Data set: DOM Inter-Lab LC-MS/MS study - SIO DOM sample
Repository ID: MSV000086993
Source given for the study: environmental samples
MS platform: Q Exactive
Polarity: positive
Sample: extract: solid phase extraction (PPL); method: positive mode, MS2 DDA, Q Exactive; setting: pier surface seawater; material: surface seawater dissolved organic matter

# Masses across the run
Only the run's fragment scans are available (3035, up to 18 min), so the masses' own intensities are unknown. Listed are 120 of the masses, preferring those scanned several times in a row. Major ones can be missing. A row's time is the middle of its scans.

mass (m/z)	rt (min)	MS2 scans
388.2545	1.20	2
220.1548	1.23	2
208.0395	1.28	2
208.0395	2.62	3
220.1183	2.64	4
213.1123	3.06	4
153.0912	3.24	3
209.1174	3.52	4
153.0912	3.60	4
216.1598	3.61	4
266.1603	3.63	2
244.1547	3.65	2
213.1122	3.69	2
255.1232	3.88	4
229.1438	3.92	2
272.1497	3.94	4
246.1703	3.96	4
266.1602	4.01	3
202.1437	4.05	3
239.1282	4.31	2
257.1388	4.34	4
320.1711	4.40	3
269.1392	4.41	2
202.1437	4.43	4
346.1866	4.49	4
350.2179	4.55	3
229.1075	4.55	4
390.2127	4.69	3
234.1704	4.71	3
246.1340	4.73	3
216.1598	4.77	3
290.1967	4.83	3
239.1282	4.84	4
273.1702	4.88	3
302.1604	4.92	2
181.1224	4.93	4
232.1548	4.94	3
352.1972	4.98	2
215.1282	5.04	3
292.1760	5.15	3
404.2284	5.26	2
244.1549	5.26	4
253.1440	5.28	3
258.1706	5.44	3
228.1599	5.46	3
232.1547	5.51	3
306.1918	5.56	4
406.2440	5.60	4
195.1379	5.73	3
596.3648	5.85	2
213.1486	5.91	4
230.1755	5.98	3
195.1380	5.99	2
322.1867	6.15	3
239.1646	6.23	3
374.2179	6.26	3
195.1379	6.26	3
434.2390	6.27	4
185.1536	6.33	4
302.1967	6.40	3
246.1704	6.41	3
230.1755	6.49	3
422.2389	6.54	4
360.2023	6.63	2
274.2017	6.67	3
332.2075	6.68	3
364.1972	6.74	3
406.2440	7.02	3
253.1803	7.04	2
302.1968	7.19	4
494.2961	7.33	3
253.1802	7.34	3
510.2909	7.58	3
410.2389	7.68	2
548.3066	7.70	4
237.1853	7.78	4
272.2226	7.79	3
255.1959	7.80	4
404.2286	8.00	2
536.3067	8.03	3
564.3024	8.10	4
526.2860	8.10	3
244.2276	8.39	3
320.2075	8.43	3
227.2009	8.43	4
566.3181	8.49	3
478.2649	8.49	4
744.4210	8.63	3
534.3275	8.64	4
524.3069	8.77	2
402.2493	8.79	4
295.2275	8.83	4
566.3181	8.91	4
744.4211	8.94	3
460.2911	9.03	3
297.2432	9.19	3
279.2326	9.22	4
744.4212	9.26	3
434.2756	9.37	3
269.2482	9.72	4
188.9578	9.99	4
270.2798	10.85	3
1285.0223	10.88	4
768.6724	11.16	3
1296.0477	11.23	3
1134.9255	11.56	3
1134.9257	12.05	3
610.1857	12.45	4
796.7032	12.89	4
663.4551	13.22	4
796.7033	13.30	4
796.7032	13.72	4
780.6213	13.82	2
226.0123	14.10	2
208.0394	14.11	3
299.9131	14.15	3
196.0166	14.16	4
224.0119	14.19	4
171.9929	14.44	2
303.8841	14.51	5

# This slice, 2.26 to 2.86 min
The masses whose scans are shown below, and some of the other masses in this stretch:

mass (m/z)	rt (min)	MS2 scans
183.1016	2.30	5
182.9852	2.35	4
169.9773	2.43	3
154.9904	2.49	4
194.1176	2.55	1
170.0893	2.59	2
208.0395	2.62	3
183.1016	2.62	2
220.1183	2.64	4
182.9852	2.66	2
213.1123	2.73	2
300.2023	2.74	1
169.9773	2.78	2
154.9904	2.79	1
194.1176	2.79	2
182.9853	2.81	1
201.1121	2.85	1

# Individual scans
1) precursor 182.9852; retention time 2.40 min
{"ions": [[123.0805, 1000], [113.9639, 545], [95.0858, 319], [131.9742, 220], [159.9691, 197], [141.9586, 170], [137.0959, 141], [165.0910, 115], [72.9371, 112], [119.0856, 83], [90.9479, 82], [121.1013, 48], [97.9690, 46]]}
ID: Unknown.

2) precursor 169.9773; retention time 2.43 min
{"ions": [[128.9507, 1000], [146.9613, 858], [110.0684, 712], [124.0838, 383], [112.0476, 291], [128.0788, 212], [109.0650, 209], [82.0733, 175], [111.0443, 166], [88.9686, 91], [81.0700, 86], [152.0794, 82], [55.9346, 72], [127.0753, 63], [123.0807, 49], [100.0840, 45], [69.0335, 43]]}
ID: Probably not a sample metabolite as such: iron adduct ion, FeC4H6N2O2+. Confidence 0.85.

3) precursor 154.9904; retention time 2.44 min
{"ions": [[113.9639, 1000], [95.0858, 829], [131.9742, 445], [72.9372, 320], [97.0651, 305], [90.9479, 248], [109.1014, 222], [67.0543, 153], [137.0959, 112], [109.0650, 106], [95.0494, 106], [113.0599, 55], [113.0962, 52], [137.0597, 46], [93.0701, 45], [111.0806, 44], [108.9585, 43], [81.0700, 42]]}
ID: Probably not a sample metabolite as such: iron adduct ion, FeC4H7N2O+. Confidence 0.92.

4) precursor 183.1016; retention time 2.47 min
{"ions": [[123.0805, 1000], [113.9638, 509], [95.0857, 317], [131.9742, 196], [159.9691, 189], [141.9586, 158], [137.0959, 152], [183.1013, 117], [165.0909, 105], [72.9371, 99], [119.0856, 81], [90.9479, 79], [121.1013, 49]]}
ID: Likely formula C10H14O3 ([M+H]+, ion C10H15O3+). Confidence 0.79.
Fragment ions: 183.1013 = C10H15O3+ (precursor); 165.0909 = C10H13O2+ (loss of H2O); 119.0856 = C9H11+ (loss of CH2O2 + H2O); 95.0857 = C7H11+ (loss of C3H4O3)

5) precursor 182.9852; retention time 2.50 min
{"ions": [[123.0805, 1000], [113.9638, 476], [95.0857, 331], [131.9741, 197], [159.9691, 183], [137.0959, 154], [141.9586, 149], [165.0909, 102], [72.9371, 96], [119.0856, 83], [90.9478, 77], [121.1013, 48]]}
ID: Unknown.

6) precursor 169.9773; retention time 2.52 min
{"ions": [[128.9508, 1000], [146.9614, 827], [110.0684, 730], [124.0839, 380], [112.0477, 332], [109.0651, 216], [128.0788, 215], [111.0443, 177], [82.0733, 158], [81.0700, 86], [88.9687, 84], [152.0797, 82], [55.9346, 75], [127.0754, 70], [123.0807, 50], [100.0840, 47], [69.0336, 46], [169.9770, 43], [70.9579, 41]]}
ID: Probably not a sample metabolite as such: iron adduct ion, FeC4H6N2O2+. Confidence 0.85.

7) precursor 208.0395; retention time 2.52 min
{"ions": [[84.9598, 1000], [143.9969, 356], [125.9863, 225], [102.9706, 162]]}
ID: Probably not a sample metabolite as such: calcium adduct ion, CaC7H10N3O2+. Confidence 0.80.

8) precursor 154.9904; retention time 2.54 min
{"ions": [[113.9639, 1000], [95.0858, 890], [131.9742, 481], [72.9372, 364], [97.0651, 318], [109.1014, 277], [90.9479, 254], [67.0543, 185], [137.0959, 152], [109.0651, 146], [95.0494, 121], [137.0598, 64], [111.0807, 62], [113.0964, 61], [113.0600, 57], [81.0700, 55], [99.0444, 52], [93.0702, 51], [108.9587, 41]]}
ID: Probably not a sample metabolite as such: iron adduct ion, FeC4H7N2O+. Confidence 0.92.

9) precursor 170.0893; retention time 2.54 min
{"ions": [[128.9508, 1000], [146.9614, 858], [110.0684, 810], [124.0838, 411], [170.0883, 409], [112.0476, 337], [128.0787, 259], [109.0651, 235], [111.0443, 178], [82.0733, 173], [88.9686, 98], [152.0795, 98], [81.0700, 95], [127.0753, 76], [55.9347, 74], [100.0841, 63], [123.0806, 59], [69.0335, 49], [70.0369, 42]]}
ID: Composition C9H13O3+; not identified further. The selected precursor is its M+1 isotope peak.

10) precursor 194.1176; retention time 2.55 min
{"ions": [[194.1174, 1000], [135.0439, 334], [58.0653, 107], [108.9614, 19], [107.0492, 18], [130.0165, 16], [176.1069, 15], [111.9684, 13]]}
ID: Tentatively (4-carboxyphenyl)methyl-trimethylazanium, C[N+](C)(C)Cc1ccc(C(=O)O)cc1 or a related isomer (C11H16NO2, [M]+). Confidence 0.52.
Possible structures for C11H16NO2 [M]+ (probability): (4-carboxyphenyl)methyl-trimethylazanium, C[N+](C)(C)Cc1ccc(C(=O)O)cc1, p=0.35; (3-carboxyphenyl)methyl-trimethylazanium, C[N+](C)(C)Cc1cccc(C(=O)O)c1, p=0.06; other, p=0.59
Fragment ions: 194.1174 = C11H16NO2+ (precursor); 176.1069 = C11H14NO+ (loss of H2O); 135.0439 = C8H7O2+ (loss of C3H9N); 107.0492 = C7H7O+ (loss of C4H9NO); 58.0653 = C3H8N+

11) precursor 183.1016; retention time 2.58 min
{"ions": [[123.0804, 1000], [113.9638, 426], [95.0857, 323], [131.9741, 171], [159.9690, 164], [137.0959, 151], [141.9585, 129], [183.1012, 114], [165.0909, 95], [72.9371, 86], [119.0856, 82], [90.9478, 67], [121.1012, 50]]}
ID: Likely formula C10H14O3 ([M+H]+, ion C10H15O3+). Confidence 0.78.
Fragment ions: 183.1012 = C10H15O3+ (precursor); 165.0909 = C10H13O2+ (loss of H2O); 119.0856 = C9H11+ (loss of CH2O2 + H2O); 95.0857 = C7H11+ (loss of C3H4O3)

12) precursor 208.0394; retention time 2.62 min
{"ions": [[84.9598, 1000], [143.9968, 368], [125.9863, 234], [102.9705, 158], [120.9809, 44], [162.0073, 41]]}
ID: Probably not a sample metabolite as such: calcium adduct ion, CaC7H10N3O2+. Confidence 0.80.

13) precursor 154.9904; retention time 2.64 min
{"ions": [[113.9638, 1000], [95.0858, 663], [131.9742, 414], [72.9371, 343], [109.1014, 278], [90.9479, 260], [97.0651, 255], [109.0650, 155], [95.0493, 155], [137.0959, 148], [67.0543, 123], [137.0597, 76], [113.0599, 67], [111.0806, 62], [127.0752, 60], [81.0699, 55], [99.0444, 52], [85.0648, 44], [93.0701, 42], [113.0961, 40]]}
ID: Probably not a sample metabolite as such: iron adduct ion, FeC4H7N2O+. Confidence 0.92.

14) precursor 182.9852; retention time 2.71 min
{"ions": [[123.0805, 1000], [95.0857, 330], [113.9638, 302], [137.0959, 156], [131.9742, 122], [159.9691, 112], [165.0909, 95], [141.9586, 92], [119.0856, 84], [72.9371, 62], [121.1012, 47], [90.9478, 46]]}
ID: No annotation.

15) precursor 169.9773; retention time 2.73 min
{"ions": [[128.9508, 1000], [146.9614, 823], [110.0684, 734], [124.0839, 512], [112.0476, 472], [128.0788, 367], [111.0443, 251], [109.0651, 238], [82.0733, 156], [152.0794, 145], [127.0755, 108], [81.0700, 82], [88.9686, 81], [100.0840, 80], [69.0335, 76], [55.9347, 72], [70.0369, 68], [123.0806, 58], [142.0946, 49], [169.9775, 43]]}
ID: Probably not a sample metabolite as such: iron adduct ion, FeC4H6N2O2+. Confidence 0.85.

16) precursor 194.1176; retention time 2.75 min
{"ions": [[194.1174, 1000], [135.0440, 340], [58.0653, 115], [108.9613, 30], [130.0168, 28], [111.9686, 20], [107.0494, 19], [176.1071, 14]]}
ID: Tentatively (4-carboxyphenyl)methyl-trimethylazanium, C[N+](C)(C)Cc1ccc(C(=O)O)cc1 or a related isomer (C11H16NO2, [M]+). Confidence 0.52.
Possible structures for C11H16NO2 [M]+ (probability): (4-carboxyphenyl)methyl-trimethylazanium, C[N+](C)(C)Cc1ccc(C(=O)O)cc1, p=0.34; (3-carboxyphenyl)methyl-trimethylazanium, C[N+](C)(C)Cc1cccc(C(=O)O)c1, p=0.06; other, p=0.60
Fragment ions: 194.1174 = C11H16NO2+ (precursor); 176.1071 = C11H14NO+ (loss of H2O); 135.0440 = C8H7O2+ (loss of C3H9N); 107.0494 = C7H7O+ (loss of C4H9NO); 58.0653 = C3H8N+

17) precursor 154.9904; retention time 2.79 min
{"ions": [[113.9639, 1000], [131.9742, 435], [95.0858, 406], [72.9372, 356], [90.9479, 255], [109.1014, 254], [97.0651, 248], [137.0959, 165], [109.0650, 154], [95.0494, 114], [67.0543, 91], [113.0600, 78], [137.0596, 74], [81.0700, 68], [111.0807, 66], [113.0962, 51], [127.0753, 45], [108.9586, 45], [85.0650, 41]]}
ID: Probably not a sample metabolite as such: iron adduct ion, FeC4H7N2O+. Confidence 0.92.

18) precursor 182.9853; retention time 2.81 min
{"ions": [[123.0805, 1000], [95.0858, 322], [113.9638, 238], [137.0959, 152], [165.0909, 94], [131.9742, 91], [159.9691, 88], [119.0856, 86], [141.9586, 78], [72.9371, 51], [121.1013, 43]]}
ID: No confident match or formula.

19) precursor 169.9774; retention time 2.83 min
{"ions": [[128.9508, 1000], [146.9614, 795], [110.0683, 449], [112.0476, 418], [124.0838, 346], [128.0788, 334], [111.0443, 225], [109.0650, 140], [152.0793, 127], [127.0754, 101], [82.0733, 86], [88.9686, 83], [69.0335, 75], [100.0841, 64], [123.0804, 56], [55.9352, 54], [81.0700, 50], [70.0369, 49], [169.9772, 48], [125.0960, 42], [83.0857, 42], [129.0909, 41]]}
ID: Probably not a sample metabolite as such: iron adduct ion, FeC4H6N2O2+. Confidence 0.85.

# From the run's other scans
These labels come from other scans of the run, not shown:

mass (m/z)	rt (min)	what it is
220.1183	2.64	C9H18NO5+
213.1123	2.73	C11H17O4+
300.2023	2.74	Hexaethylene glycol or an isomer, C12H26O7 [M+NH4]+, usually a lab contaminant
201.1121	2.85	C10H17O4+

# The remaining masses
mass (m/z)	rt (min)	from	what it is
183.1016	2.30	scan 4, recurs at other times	probably C10H14O3 [M+H]+ (perhaps background, or a peak's tail)
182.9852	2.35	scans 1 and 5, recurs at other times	no label (perhaps background, or a peak's tail)
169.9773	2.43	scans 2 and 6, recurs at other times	probably an iron adduct ion (perhaps background, or a peak's tail)
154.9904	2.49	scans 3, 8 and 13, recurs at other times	probably an iron adduct ion (perhaps background, or a peak's tail)
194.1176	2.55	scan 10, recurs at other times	tentatively (4-carboxyphenyl)methyl-trimethylazanium or an isomer, C11H16NO2 [M]+, usually a lab contaminant (perhaps background, or a peak's tail)
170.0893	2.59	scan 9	perhaps an isotope peak of C9H13O3+
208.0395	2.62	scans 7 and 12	probably a calcium adduct ion
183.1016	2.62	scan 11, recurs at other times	probably C10H14O3 [M+H]+ (perhaps background, or a peak's tail)
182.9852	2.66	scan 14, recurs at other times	no label (perhaps background, or a peak's tail)
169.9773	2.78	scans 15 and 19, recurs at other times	probably an iron adduct ion (perhaps background, or a peak's tail)
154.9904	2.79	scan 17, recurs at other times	probably an iron adduct ion (perhaps background, or a peak's tail)
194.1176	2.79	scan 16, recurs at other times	tentatively (4-carboxyphenyl)methyl-trimethylazanium or an isomer, C11H16NO2 [M]+, usually a lab contaminant (perhaps background, or a peak's tail)
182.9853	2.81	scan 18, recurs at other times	no label (perhaps background, or a peak's tail)